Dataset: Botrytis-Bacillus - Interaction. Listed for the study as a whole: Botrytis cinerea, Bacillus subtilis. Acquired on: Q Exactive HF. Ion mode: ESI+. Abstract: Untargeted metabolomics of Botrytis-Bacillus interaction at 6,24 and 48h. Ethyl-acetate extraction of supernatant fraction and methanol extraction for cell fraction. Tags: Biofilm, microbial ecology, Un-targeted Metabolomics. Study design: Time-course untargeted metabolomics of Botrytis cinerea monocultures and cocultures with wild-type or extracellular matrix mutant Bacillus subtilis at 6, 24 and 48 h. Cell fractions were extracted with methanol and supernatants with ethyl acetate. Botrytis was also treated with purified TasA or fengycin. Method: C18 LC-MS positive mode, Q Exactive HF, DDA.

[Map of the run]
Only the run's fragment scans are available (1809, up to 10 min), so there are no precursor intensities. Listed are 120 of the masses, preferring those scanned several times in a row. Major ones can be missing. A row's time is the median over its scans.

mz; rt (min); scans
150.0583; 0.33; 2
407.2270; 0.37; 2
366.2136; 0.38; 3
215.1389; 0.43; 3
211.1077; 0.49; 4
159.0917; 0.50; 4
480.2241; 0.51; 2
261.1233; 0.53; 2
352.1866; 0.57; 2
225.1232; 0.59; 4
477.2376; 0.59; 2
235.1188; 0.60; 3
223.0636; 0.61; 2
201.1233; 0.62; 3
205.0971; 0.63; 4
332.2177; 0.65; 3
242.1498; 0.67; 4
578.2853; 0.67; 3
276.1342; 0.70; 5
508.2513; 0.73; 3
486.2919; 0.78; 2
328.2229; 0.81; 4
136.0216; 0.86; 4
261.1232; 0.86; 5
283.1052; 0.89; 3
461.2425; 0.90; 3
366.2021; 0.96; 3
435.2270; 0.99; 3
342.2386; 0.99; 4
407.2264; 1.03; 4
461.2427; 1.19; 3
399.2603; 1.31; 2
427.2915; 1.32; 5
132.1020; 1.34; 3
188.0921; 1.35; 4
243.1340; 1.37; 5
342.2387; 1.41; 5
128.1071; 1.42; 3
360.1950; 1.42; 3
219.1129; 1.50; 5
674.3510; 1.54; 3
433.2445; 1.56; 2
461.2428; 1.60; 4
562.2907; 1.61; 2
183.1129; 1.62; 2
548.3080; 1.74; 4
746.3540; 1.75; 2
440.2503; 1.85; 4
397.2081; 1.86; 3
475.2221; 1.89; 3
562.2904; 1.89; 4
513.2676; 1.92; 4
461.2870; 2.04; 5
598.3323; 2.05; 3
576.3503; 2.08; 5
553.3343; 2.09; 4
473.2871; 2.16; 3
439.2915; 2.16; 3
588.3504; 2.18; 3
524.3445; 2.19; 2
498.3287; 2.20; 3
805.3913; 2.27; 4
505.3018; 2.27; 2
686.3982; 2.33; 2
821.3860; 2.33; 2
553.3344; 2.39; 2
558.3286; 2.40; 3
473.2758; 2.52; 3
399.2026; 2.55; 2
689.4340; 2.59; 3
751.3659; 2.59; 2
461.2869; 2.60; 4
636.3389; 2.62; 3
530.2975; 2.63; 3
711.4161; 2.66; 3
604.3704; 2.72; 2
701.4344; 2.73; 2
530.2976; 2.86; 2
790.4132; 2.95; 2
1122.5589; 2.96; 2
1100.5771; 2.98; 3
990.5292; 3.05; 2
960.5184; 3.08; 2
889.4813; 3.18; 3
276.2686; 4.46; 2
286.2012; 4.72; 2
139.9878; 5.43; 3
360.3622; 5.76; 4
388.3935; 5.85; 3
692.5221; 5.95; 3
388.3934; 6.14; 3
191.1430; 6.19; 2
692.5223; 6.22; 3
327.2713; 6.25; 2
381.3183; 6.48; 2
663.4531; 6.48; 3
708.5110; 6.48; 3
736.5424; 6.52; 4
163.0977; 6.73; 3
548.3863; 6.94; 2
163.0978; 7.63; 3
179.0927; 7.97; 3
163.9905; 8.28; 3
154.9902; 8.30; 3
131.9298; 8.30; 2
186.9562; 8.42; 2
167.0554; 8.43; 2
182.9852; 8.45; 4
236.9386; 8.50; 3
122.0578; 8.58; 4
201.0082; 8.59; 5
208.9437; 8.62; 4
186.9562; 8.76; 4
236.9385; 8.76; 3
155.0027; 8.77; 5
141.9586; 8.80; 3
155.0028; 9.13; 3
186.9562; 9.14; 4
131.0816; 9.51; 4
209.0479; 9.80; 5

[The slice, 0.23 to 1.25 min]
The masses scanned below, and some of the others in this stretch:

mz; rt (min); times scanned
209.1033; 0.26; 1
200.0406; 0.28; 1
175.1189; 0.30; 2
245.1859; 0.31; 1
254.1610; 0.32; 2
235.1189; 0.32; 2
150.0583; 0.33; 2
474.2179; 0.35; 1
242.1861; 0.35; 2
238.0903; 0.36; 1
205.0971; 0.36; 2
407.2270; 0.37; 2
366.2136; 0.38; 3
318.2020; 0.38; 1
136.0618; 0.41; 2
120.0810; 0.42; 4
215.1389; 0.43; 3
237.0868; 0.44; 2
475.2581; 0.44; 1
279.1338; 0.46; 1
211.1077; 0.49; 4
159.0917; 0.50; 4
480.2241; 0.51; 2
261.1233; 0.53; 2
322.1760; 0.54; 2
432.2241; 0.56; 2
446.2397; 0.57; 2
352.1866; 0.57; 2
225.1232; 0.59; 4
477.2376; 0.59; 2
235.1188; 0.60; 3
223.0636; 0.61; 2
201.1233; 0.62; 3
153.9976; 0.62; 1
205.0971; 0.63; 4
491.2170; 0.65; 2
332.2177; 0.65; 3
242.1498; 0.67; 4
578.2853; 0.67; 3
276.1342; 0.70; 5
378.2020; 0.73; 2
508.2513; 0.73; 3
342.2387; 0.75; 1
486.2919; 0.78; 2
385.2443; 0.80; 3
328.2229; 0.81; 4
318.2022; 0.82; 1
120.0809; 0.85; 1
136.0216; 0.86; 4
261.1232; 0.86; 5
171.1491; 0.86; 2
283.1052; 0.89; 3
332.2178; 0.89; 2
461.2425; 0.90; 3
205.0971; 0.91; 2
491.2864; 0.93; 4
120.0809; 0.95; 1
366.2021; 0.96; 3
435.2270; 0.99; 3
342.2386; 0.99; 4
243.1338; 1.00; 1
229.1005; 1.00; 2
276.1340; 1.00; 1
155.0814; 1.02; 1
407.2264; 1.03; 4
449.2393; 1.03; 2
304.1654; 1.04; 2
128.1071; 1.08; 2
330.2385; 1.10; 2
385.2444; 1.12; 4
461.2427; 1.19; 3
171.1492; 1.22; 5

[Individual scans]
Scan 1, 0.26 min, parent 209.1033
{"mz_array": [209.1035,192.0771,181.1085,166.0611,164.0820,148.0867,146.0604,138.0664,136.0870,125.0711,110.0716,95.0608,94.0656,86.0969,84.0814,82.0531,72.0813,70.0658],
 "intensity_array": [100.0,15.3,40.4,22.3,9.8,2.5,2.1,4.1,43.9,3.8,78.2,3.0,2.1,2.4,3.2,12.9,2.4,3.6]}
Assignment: Ion formula C9H13N4O2+; adduct and structure open. Estimated probability 1.00. Class: Carboxylic acids and derivatives.
Fragment ions: 70.0658 C4H8N+; 84.0814 C5H10N+; 110.0716 C5H8N3+ loss of C4H5NO2; 125.0711 C6H9N2O+ loss of C3H4N2O; 136.0870 C7H10N3+ loss of C2H3NO2; 138.0664 C6H8N3O+ loss of C3H5NO; 164.0820 C8H10N3O+ loss of CH3NO; 166.0611 C7H8N3O2+ loss of C2H5N; 181.1085 C8H13N4O+ loss of CO; 192.0771 C9H10N3O2+ loss of NH3; 209.1035 C9H13N4O2+ (precursor)

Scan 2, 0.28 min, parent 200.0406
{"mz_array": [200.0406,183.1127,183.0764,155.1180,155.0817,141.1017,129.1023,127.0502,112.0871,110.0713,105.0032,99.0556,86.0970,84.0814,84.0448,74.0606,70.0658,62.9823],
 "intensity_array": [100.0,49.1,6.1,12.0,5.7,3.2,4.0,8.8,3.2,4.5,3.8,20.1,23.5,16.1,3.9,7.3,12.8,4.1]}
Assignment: No formula scored well. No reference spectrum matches.

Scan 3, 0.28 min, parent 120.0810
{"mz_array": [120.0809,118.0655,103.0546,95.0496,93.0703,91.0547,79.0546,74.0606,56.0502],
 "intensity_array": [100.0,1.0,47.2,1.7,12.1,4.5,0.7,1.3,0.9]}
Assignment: Level 2: Phenylethanolamine | C8H11NO | [M+H-H2O]+ | NCC(O)c1ccccc1. Compound class: Organic nitrogen compounds / Organonitrogen compounds.
Fragment ions: 79.0546 C6H7+ loss of C2H3N; 91.0547 C7H7+ benzyl/tropylium; 93.0703 C7H9+ loss of HCN; 103.0546 C8H7+ loss of NH3; 120.0809 C8H10N+ (precursor)

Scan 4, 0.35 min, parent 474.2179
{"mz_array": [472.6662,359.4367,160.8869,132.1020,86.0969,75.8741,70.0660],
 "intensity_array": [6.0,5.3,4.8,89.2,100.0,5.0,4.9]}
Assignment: Ion formula C18H36NO13+; adduct and structure open. Another ion of the same compound would help confirm this. Estimated probability 0.90.
Fragment ions: 70.0660 C4H8N+; 86.0969 C5H12N+; 132.1020 C6H14NO2+

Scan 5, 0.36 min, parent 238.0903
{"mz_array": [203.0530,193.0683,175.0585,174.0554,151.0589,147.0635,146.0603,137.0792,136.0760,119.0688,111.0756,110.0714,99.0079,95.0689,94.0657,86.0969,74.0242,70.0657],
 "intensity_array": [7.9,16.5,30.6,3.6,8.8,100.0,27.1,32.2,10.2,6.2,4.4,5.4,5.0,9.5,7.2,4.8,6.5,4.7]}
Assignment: Ion formula C11H13N2O4+; adduct and structure open. What was isolated is the M+1 isotope of that ion.

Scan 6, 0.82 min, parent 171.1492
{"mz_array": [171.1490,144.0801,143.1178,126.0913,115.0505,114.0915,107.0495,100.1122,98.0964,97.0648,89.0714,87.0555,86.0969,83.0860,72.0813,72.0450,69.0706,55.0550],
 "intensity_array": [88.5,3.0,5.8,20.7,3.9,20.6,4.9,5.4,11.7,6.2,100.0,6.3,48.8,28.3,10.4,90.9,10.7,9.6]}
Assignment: C9H19N2O+; most likely C9H18N2O as [M+H]+. No structure assigned. Estimated probability 0.93.
Ranked candidates for C9H18N2O [M+H]+: 3-Cyclohexyl-1,1-dimethylurea, CN(C)C(=O)NC1CCCCC1, p=37%; something else, p=63%
Fragment ions: 55.0550 C4H7+; 69.0706 C5H9+; 72.0450 C3H6NO+ loss of C6H13N; 72.0813 C4H10N+ loss of C5H9NO; 83.0860 C6H11+ loss of C3H8N2O; 86.0969 C5H12N+ loss of C4H7NO; 87.0555 C3H7N2O+ loss of C6H12; 89.0714 C3H9N2O+ loss of C6H10; 97.0648 C6H9O+ loss of C3H10N2; 98.0964 C6H12N+ loss of C3H7NO; 100.1122 C6H14N+ loss of C3H5NO; 114.0915 C6H12NO+ loss of C3H7N; 126.0913 C7H12NO+ loss of C2H7N; 143.1178 C7H15N2O+ loss of C2H4; 171.1490 C9H19N2O+ (precursor)

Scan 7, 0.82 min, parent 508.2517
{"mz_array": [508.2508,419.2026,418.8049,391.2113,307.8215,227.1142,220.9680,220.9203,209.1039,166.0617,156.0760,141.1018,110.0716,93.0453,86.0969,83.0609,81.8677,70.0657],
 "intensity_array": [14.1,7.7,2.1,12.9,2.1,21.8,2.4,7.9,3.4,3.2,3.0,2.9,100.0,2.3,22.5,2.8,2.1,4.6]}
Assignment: C22H34N7O7+; most likely C22H33N7O7 as [M+H]+. No structure assigned. Estimated probability 0.96. Class: Polypeptides.
Ranked candidates for C22H33N7O7 [M+H]+: CCC(C)C(NC(=O)CNC(=O)C1CCC(=O)N1)C(=O)NC(Cc1cnc[nH]1)C(=O)NC(C)C(=O)O (in silico), p=21%; something else, p=79%
Fragment ions: 70.0657 C4H8N+; 86.0969 C5H12N+; 110.0716 C5H8N3+; 227.1142 C9H15N4O3+; 508.2508 C22H34N7O7+ (precursor)

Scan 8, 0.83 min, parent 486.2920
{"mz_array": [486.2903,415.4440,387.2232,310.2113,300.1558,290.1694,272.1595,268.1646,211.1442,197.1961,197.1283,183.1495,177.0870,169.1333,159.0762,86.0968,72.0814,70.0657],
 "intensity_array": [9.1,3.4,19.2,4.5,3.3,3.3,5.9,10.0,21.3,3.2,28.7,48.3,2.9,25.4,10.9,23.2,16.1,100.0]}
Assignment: C22H40N5O7+; most likely C22H39N5O7 as [M+H]+. No structure assigned. Estimated probability 1.00. Class: Polypeptides.
Ranked candidates for C22H39N5O7 [M+H]+: CC(C)CC(NC(=O)C1CCCN1C(=O)C(N)C(C)C)C(=O)NCC(=O)NC(C(=O)O)C(C)O (in silico), p=12%; something else, p=88%
Fragment ions: 70.0657 C4H8N+; 72.0814 C4H10N+; 86.0968 C5H12N+; 159.0762 C6H11N2O3+; 169.1333 C9H17N2O+; 183.1495 C10H19N2O+; 197.1283 C10H17N2O2+; 211.1442 C11H19N2O2+; 486.2903 C22H40N5O7+ (precursor)

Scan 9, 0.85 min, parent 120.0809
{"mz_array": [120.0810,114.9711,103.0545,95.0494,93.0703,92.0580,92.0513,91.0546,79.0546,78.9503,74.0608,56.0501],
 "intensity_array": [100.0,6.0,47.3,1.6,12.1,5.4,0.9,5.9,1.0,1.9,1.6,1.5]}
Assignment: Ion formula C8H10N+; adduct and structure open. Estimated probability 1.00.
Fragment ions: 91.0546 C7H7+ loss of CH3N; 93.0703 C7H9+ loss of HCN; 103.0545 C8H7+ loss of NH3; 120.0810 C8H10N+ (precursor)

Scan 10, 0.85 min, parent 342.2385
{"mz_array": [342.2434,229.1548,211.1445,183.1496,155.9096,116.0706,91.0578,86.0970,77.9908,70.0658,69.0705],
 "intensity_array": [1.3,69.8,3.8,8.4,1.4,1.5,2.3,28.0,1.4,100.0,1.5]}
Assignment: diprotin A, C17H31N3O4, [M+H]+, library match (level 2). SMILES CCC(C)C(N)C(=O)N1CCCC1C(=O)NC(C(=O)O)C(C)CC Stereochemistry is not determined. Belongs to Carboxylic acids and derivatives.
Fragment ions: 69.0705 C5H9+; 70.0658 C4H8N+; 86.0970 C5H12N+; 116.0706 C5H10NO2+; 183.1496 C10H19N2O+; 211.1445 C11H19N2O2+; 229.1548 C11H21N2O3+

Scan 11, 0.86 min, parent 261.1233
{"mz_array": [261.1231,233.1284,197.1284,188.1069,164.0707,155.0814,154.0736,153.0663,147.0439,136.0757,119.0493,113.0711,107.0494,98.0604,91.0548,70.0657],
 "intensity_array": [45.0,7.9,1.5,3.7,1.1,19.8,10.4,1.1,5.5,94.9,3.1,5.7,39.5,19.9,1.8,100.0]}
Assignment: Neutral formula C14H16N2O3 ([M+H]+); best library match cyclo(tyrosyl-prolyl), SMILES O=C1C(Cc2ccc(O)cc2)N=C(O)C2CCCN12. (Carboxylic acids and derivatives).
Fragment ions: 70.0657 C4H8N+ pyrrolinium (proline/pyrrolidine immonium); 98.0604 C5H8NO+; 107.0494 C7H7O+ hydroxybenzyl; 113.0711 C5H9N2O+; 119.0493 C8H7O+; 136.0757 C8H10NO+ tyrosine immonium; 147.0439 C9H7O2+; 154.0736 C7H10N2O2+•; 155.0814 C7H11N2O2+; 188.1069 C12H14NO+ loss of C2H3NO2; 233.1284 C13H17N2O2+ loss of CO; 261.1231 C14H17N2O3+ (precursor)

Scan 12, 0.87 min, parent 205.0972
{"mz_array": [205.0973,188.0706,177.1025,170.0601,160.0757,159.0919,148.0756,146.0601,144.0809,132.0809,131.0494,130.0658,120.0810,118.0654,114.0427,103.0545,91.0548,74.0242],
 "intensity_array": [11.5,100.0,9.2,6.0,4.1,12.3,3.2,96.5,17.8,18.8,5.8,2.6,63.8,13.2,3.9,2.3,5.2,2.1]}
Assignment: Ion formula C11H13N2O2+; adduct and structure open. Estimated probability 1.00.
Ranked candidates for C11H12N2O2 [M+H]+: O=C1CNC(=O)C(Cc2ccccc2)N1, p=25%; something else, p=75%
Fragment ions: 91.0548 C7H7+; 118.0654 C8H8N+ loss of C3H5NO2; 120.0810 C8H10N+ loss of C3H3NO2; 131.0494 C9H7O+ loss of C2H6N2O; 132.0809 C9H10N+ loss of C2H3NO2; 144.0809 C10H10N+ loss of CH3NO2; 146.0601 C9H8NO+ loss of C2H5NO; 159.0919 C10H11N2+ loss of CH2O2; 160.0757 C10H10NO+ loss of CH3NO; 170.0601 C11H8NO+ loss of H2O + NH3; 177.1025 C10H13N2O+ loss of CO; 188.0706 C11H10NO2+ loss of NH3; 205.0973 C11H13N2O2+ (precursor)

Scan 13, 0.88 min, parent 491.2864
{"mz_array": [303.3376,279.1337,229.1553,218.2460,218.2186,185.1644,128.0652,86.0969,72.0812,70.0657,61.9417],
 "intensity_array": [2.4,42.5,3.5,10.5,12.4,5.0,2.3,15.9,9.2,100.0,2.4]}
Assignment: C25H39N4O6+; most likely C25H38N4O6 as [M+H]+. No structure assigned. Estimated probability 0.97.
Ranked candidates for C25H38N4O6 [M+H]+: CC(C)CC(NC(=O)C(N)C(C)C)C(=O)N1CCCC1C(=O)NC(Cc1ccc(O)cc1)C(=O)O (in silico), p=7%; CCC(C)C(NC(=O)C(N)C(C)C)C(=O)N1CCCC1C(=O)NC(Cc1ccc(O)cc1)C(=O)O (in silico), p=5%; something else, p=88%
Fragment ions: 70.0657 C4H8N+; 72.0812 C4H10N+; 86.0969 C5H12N+; 185.1644 C10H21N2O+; 279.1337 C14H19N2O4+

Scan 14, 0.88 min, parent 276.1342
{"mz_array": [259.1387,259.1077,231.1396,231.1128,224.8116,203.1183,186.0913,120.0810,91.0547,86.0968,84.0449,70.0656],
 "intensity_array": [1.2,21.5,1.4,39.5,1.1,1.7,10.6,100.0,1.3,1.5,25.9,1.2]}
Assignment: Ion formula C14H18N3O3+; adduct and structure open. Estimated probability 1.00. Class: Carboxylic acids and derivatives.
Fragment ions: 84.0449 C4H6NO+; 120.0810 C8H10N+; 186.0913 C12H12NO+ loss of C2H6N2O2; 231.1128 C13H15N2O2+ loss of CH3NO; 259.1077 C14H15N2O3+ loss of NH3

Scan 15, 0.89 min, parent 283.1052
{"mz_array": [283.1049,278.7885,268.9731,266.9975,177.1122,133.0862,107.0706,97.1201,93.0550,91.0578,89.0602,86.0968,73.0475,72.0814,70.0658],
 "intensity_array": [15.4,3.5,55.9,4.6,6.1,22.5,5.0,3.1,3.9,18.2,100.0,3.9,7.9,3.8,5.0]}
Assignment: Appears at about the same time as scan 11, and together they fit one molecule, C14H16N2O3, as [M+H]+ there and [M+Na]+ here. cyclo(tyrosyl-prolyl), O=C1NC(Cc2ccc(O)cc2)C(=O)N2CCCC12 or a close isomer (C14H16N2O3, [M+Na]+). Estimated probability 0.93. Class: Carboxylic acids and derivatives. Another ion of the same compound would help confirm this.
Fragment ions: 70.0658 C4H8N+; 107.0706 C4H11O3+; 283.1049 C14H16N2NaO3+ (precursor)

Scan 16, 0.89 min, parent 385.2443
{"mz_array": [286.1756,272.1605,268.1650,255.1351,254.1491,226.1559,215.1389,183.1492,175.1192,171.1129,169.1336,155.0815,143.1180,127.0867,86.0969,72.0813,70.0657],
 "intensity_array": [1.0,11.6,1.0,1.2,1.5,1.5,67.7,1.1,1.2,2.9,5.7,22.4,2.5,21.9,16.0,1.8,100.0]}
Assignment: C18H33N4O5+; most likely C18H32N4O5 as [M+H]+. No structure assigned. Estimated probability 0.98. Class: Polypeptides.
Ranked candidates for C18H32N4O5 [M+H]+: CC(C)CC(N)C(=O)NCC(=O)N1CCCC1C(=O)NC(C(=O)O)C(C)C (in silico), p=11%; CCC(C)C(N)C(=O)NCC(=O)N1CCCC1C(=O)NC(C(=O)O)C(C)C (in silico), p=9%; something else, p=80%
Fragment ions: 70.0657 C4H8N+; 86.0969 C5H12N+; 127.0867 C6H11N2O+; 155.0815 C7H11N2O2+; 169.1336 C9H17N2O+; 215.1389 C10H19N2O3+; 272.1605 C12H22N3O4+

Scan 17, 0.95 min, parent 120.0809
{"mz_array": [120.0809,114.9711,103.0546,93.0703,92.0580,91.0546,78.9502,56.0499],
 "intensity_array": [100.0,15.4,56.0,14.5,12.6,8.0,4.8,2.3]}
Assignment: Ion formula C8H10N+; adduct and structure open. Estimated probability 1.00.
Fragment ions: 56.0499 C3H6N+ loss of C5H4; 91.0546 C7H7+ loss of CH3N; 93.0703 C7H9+ loss of HCN; 103.0546 C8H7+ loss of NH3; 120.0809 C8H10N+ (precursor)

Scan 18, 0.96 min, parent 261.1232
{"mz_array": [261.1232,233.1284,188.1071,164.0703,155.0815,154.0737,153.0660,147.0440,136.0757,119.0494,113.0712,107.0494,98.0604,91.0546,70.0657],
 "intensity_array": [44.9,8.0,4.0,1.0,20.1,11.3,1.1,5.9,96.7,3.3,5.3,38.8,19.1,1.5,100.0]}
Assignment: C14H16N2O3, seen as [M+H]+. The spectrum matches cyclo(tyrosyl-prolyl), O=C1C(Cc2ccc(O)cc2)N=C(O)C2CCCN12 (MSI level 2). (Organic acids and derivatives > Carboxylic acids and derivatives).
Fragment ions: 70.0657 C4H8N+ pyrrolinium (proline/pyrrolidine immonium); 98.0604 C5H8NO+; 107.0494 C7H7O+ hydroxybenzyl; 113.0712 C5H9N2O+; 119.0494 C8H7O+; 136.0757 C8H10NO+ tyrosine immonium; 147.0440 C9H7O2+; 154.0737 C7H10N2O2+•; 155.0815 C7H11N2O2+; 188.1071 C12H14NO+ loss of C2H3NO2; 233.1284 C13H17N2O2+ loss of CO; 261.1232 C14H17N2O3+ (precursor)

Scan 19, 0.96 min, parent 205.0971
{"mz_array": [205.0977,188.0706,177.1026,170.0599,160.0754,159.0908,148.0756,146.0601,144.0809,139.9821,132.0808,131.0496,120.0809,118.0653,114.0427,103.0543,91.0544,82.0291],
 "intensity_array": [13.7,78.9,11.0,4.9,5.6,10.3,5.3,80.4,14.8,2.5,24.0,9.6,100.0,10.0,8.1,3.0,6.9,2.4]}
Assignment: Ion formula C11H13N2O2+; adduct and structure open. Estimated probability 1.00. Class: Carboxylic acids and derivatives.
Ranked candidates for C11H12N2O2 [M+H]+: O=C1CNC(=O)C(Cc2ccccc2)N1, p=25%; something else, p=75%
Fragment ions: 91.0544 C7H7+; 118.0653 C8H8N+ loss of C3H5NO2; 120.0809 C8H10N+ loss of C3H3NO2; 131.0496 C9H7O+ loss of C2H6N2O; 132.0808 C9H10N+ loss of C2H3NO2; 144.0809 C10H10N+ loss of CH3NO2; 146.0601 C9H8NO+ loss of C2H5NO; 148.0756 C9H10NO+ loss of C2H3NO; 160.0754 C10H10NO+ loss of CH3NO; 170.0599 C11H8NO+ loss of H2O + NH3; 177.1026 C10H13N2O+ loss of CO; 188.0706 C11H10NO2+ loss of NH3; 205.0977 C11H13N2O2+ (precursor)

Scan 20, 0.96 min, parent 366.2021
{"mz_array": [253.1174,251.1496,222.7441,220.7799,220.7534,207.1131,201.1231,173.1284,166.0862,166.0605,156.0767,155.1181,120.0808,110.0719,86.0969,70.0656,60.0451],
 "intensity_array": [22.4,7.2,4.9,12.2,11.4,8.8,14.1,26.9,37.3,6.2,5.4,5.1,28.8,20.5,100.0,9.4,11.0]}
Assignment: C18H28N3O5+; most likely C18H27N3O5 as [M+H]+. No structure assigned. Estimated probability 0.95. Class: Polypeptides.
Ranked candidates for C18H27N3O5 [M+H]+: Ile-Ser-Phe, CCC(C)C(N)C(=O)NC(CO)C(=O)NC(Cc1ccccc1)C(=O)O, p=50%; Leu-Ser-Phe, CC(C)CC(N)C(=O)NC(CO)C(=O)NC(Cc1ccccc1)C(=O)O, p=12%; something else, p=38%
Fragment ions: 60.0451 C2H6NO+; 70.0656 C4H8N+; 86.0969 C5H12N+; 110.0719 C5H8N3+; 120.0808 C8H10N+; 155.1181 C8H15N2O+; 156.0767 C6H10N3O2+; 166.0605 C7H8N3O2+; 166.0862 C9H12NO2+; 173.1284 C8H17N2O2+; 201.1231 C9H17N2O3+; 207.1131 C11H15N2O2+

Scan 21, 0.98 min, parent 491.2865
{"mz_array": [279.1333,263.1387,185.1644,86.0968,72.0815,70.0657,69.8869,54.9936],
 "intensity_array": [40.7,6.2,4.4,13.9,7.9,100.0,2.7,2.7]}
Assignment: C25H39N4O6+; most likely C25H38N4O6 as [M+H]+. No structure assigned. Estimated probability 0.98.
Fragment ions: 70.0657 C4H8N+; 72.0815 C4H10N+; 86.0968 C5H12N+; 185.1644 C10H21N2O+; 263.1387 C14H19N2O3+

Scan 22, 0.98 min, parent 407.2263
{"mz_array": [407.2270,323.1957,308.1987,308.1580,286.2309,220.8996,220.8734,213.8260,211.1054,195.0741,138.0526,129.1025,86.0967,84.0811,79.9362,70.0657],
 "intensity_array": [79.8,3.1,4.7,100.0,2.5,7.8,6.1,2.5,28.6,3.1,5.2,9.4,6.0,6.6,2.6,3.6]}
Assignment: C18H32N4NaO5+; most likely C18H32N4O5 as [M+Na]+. No structure assigned. Estimated probability 0.97. Class: Polypeptides.
Ranked candidates for C18H32N4O5 [M+Na]+: CCC(C)C(N)C(=O)NCC(=O)N1CCCC1C(=O)NC(C(=O)O)C(C)C (in silico), p=12%; CC(C)CC(N)C(=O)NCC(=O)N1CCCC1C(=O)NC(C(=O)O)C(C)C (in silico), p=12%; something else, p=76%
Fragment ions: 84.0811 C5H10N+; 86.0967 C5H12N+; 129.1025 C6H13N2O+; 138.0526 C5H9NNaO2+; 211.1054 C8H16N2NaO3+; 308.1580 C13H23N3NaO4+ loss of C5H9NO; 407.2270 C18H32N4NaO5+ (precursor)

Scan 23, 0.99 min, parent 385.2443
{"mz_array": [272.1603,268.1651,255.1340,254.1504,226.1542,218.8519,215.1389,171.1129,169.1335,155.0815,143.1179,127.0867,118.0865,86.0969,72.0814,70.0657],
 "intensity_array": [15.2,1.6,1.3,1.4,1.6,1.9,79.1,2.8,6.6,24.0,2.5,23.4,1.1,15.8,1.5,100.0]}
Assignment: C18H33N4O5+; most likely C18H32N4O5 as [M+H]+. No structure assigned. Estimated probability 0.99. Class: Polypeptides.
Ranked candidates for C18H32N4O5 [M+H]+: CC(C)CC(N)C(=O)NCC(=O)N1CCCC1C(=O)NC(C(=O)O)C(C)C (in silico), p=11%; CCC(C)C(N)C(=O)NCC(=O)N1CCCC1C(=O)NC(C(=O)O)C(C)C (in silico), p=9%; something else, p=80%
Fragment ions: 70.0657 C4H8N+; 86.0969 C5H12N+; 127.0867 C6H11N2O+; 155.0815 C7H11N2O2+; 169.1335 C9H17N2O+; 215.1389 C10H19N2O3+; 272.1603 C12H22N3O4+

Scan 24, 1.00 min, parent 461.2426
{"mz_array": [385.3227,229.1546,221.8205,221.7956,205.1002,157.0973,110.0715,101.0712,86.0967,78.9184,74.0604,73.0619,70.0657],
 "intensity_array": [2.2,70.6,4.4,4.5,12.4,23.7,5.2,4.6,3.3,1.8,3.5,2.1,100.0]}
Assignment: Ion formula C20H37N4O6S+; adduct and structure open. Estimated probability 1.00. Class: Carboxylic acids and derivatives.
Fragment ions: 70.0657 C4H8N+; 101.0712 C4H9N2O+; 110.0715 C5H8N3+; 157.0973 C7H13N2O2+; 205.1002 C8H17N2O2S+; 229.1546 C11H21N2O3+

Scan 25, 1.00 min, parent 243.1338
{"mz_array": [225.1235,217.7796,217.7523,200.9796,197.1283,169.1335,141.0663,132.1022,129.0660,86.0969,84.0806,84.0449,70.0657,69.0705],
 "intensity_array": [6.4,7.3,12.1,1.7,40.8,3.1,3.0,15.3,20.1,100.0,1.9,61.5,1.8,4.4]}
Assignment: C11H19N2O4+; most likely C11H18N2O4 as [M+H]+. No structure assigned. Estimated probability 0.84. Class: Carboxylic acids and derivatives.
Ranked candidates for C11H18N2O4 [M+H]+: 3-(5-butan-2-yl-3,6-dioxopiperazin-2-yl)propanoic acid, CCC(C)C1NC(=O)C(CCC(=O)O)NC1=O, p=7%; PyroglutamylIsoleucine, CCC(C)C(NC(=O)C1CCC(=O)N1)C(=O)O, p=6%; Pyroglutamylleucine, CC(C)CC(NC(=O)C1CCC(=O)N1)C(=O)O, p=5%; something else, p=82%
Fragment ions: 69.0705 C5H9+; 84.0449 C4H6NO+; 86.0969 C5H12N+; 129.0660 C5H9N2O2+; 132.1022 C6H14NO2+; 197.1283 C10H17N2O2+ loss of CH2O2; 225.1235 C11H17N2O3+ loss of H2O

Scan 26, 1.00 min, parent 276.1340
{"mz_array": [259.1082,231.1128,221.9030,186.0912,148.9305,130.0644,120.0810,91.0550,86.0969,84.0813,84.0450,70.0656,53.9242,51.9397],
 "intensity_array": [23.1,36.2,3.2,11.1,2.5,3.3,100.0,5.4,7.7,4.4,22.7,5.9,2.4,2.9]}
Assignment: Ion formula C14H18N3O3+; adduct and structure open. Estimated probability 1.00. Class: Carboxylic acids and derivatives.
Fragment ions: 70.0656 C4H8N+; 84.0450 C4H6NO+; 84.0813 C5H10N+; 86.0969 C5H12N+; 91.0550 C7H7+; 120.0810 C8H10N+; 186.0912 C12H12NO+ loss of C2H6N2O2; 231.1128 C13H15N2O2+ loss of CH3NO; 259.1082 C14H15N2O3+ loss of NH3

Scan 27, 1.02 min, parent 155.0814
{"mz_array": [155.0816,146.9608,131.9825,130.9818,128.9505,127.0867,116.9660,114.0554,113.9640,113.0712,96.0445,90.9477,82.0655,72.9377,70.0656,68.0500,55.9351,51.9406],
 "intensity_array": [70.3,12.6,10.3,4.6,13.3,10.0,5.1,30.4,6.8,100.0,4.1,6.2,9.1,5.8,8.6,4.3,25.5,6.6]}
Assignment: Ion formula C7H11N2O2+; adduct and structure open. Another ion of the same compound would help confirm this. Estimated probability 0.98.
Fragment ions: 68.0500 C4H6N+ loss of C3H5NO2; 70.0656 C4H8N+ loss of C3H3NO2; 82.0655 C5H8N+ loss of C2H3NO2; 96.0445 C5H6NO+ loss of C2H5NO; 113.0712 C5H9N2O+ loss of C2H2O; 114.0554 C5H8NO2+ loss of C2H3N; 127.0867 C6H11N2O+ loss of CO; 155.0816 C7H11N2O2+ (precursor)

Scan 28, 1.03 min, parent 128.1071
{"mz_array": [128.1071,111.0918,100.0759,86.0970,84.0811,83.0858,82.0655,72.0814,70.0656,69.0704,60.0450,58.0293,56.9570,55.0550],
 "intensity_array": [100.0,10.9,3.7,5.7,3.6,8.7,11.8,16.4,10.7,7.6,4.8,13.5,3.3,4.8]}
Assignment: Ion formula C7H14NO+; adduct and structure open. Estimated probability 0.99.
Fragment ions: 55.0550 C4H7+ loss of C3H7NO; 58.0293 C2H4NO+ loss of C5H10; 60.0450 C2H6NO+ loss of C5H8; 69.0704 C5H9+ loss of C2H5NO; 70.0656 C4H8N+ loss of C3H6O; 72.0814 C4H10N+ loss of C3H4O; 82.0655 C5H8N+ loss of C2H6O; 83.0858 C6H11+ loss of CH3NO; 84.0811 C5H10N+ loss of C2H4O; 86.0970 C5H12N+ loss of C2H2O; 100.0759 C5H10NO+ loss of C2H4; 128.1071 C7H14NO+ (precursor)

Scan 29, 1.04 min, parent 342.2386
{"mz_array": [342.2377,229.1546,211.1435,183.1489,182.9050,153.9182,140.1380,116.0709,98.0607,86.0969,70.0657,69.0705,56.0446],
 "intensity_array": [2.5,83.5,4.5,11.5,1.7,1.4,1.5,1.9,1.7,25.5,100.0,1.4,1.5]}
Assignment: Putatively diprotin A (C17H31N3O4, [M+H]+): CCC(C)C(N)C(=O)N1CCCC1C(=O)NC(C(=O)O)C(C)CC Isomers are not excluded. Class: Organic acids and derivatives > Carboxylic acids and derivatives.
Fragment ions: 69.0705 C5H9+; 70.0657 C4H8N+; 86.0969 C5H12N+; 98.0607 C5H8NO+; 116.0709 C5H10NO2+; 183.1489 C10H19N2O+; 211.1435 C11H19N2O2+; 229.1546 C11H21N2O3+; 342.2377 C17H32N3O4+ (precursor)

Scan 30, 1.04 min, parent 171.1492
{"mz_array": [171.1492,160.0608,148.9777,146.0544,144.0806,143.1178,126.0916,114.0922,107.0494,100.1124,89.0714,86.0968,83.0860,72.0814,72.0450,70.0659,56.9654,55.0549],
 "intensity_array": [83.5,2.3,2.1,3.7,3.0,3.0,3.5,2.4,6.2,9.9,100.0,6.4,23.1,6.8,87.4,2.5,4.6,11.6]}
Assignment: C9H19N2O+; most likely C9H18N2O as [M+H]+. No structure assigned. Estimated probability 0.93.
Ranked candidates for C9H18N2O [M+H]+: 3-Cyclohexyl-1,1-dimethylurea, CN(C)C(=O)NC1CCCCC1, p=37%; something else, p=63%
Fragment ions: 55.0549 C4H7+; 72.0450 C3H6NO+ loss of C6H13N; 72.0814 C4H10N+ loss of C5H9NO; 83.0860 C6H11+ loss of C3H8N2O; 86.0968 C5H12N+ loss of C4H7NO; 89.0714 C3H9N2O+ loss of C6H10; 100.1124 C6H14N+ loss of C3H5NO; 171.1492 C9H19N2O+ (precursor)

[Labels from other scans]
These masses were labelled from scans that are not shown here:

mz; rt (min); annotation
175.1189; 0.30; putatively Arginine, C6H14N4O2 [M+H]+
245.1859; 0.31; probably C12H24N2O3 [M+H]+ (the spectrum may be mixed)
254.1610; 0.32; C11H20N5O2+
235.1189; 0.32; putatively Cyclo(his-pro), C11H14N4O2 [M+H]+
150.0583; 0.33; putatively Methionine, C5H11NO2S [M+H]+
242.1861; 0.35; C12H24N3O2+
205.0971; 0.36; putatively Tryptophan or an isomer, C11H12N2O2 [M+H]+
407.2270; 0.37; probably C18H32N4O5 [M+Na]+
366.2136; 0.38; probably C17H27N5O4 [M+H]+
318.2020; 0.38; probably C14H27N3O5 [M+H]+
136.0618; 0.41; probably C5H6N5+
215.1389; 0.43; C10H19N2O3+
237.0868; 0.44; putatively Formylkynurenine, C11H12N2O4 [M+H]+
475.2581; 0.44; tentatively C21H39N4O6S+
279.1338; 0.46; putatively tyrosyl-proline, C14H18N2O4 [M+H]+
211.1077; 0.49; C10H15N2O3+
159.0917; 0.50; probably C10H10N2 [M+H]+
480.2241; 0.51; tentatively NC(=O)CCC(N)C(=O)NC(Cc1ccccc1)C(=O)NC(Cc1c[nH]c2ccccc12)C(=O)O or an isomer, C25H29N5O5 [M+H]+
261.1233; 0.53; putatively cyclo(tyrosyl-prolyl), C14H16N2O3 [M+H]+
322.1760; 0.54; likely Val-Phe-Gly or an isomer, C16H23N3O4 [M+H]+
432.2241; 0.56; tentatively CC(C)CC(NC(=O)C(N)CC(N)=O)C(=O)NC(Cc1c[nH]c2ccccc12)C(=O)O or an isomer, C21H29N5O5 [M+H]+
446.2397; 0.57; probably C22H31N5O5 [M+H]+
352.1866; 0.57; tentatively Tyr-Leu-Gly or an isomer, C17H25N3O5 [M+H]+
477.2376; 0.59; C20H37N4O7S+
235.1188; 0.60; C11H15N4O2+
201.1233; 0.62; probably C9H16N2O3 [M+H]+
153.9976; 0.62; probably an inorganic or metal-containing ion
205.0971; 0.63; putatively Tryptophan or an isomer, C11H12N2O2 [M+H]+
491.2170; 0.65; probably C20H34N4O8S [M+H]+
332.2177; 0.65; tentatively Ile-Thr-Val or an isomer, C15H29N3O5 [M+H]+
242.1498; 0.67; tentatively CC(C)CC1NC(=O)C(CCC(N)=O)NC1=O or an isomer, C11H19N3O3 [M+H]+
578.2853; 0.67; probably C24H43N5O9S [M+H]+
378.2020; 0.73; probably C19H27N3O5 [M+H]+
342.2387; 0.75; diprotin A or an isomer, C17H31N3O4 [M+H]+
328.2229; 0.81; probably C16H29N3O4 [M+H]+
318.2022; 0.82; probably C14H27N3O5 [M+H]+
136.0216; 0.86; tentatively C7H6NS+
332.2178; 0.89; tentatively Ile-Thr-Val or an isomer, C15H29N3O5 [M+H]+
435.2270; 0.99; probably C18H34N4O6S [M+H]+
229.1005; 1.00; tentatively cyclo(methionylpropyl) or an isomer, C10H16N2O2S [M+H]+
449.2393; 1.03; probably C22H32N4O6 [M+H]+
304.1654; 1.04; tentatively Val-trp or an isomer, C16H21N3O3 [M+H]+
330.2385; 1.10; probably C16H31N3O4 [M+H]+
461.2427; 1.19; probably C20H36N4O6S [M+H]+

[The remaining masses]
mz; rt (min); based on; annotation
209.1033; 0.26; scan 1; C9H13N4O2+
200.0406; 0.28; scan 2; no label
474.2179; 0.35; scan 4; probably C18H36NO13+
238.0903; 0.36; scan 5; perhaps an isotope peak of C11H13N2O4+
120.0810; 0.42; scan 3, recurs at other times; putatively Phenylethanolamine, C8H11NO [M+H-H2O]+ (perhaps background, or a peak's tail)
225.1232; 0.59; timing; probably [M+H-NH3]+ of the molecule that gives 242.1498 (tentatively CC(C)CC1NC(=O)C(CCC(N)=O)NC1=O or an isomer)
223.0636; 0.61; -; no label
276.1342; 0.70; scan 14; C14H18N3O3+
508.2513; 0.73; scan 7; probably C22H33N7O7 [M+H]+
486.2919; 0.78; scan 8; probably C22H39N5O7 [M+H]+
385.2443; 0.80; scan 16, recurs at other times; probably C18H32N4O5 [M+H]+ (perhaps background, or a peak's tail)
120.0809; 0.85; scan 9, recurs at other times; C8H10N+ (perhaps background, or a peak's tail)
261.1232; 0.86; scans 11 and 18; putatively cyclo(tyrosyl-prolyl), C14H16N2O3 [M+H]+
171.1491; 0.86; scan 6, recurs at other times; probably C9H18N2O [M+H]+ (perhaps background, or a peak's tail)
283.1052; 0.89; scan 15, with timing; probably [M+Na]+ of the molecule that gives 261.1232 (putatively cyclo(tyrosyl-prolyl))
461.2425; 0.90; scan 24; C20H37N4O6S+
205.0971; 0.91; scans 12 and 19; C11H13N2O2+
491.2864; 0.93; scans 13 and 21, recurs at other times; probably C25H38N4O6 [M+H]+ (perhaps background, or a peak's tail)
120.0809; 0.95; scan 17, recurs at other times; C8H10N+ (perhaps background, or a peak's tail)
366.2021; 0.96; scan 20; probably C18H27N3O5 [M+H]+
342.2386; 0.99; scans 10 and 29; putatively diprotin A or an isomer, C17H31N3O4 [M+H]+
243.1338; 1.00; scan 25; probably C11H18N2O4 [M+H]+
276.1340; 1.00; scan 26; C14H18N3O3+
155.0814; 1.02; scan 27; probably C7H11N2O2+
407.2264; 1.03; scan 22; probably C18H32N4O5 [M+Na]+
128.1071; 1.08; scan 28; C7H14NO+
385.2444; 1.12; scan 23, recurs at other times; probably C18H32N4O5 [M+H]+ (perhaps background, or a peak's tail)
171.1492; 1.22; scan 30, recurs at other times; probably C9H18N2O [M+H]+ (perhaps background, or a peak's tail)

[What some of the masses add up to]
- At 0.67 min, 2 masses probably come from one molecule, tentatively CC(C)CC1NC(=O)C(CCC(N)=O)NC1=O or an isomer (C11H19N3O3): 242.1498 [M+H]+ and 225.1232 [M+H-NH3]+.
- At 0.86 min, 2 masses probably come from one molecule, putatively cyclo(tyrosyl-prolyl) (C14H16N2O3): 261.1232 [M+H]+ and 283.1052 [M+Na]+.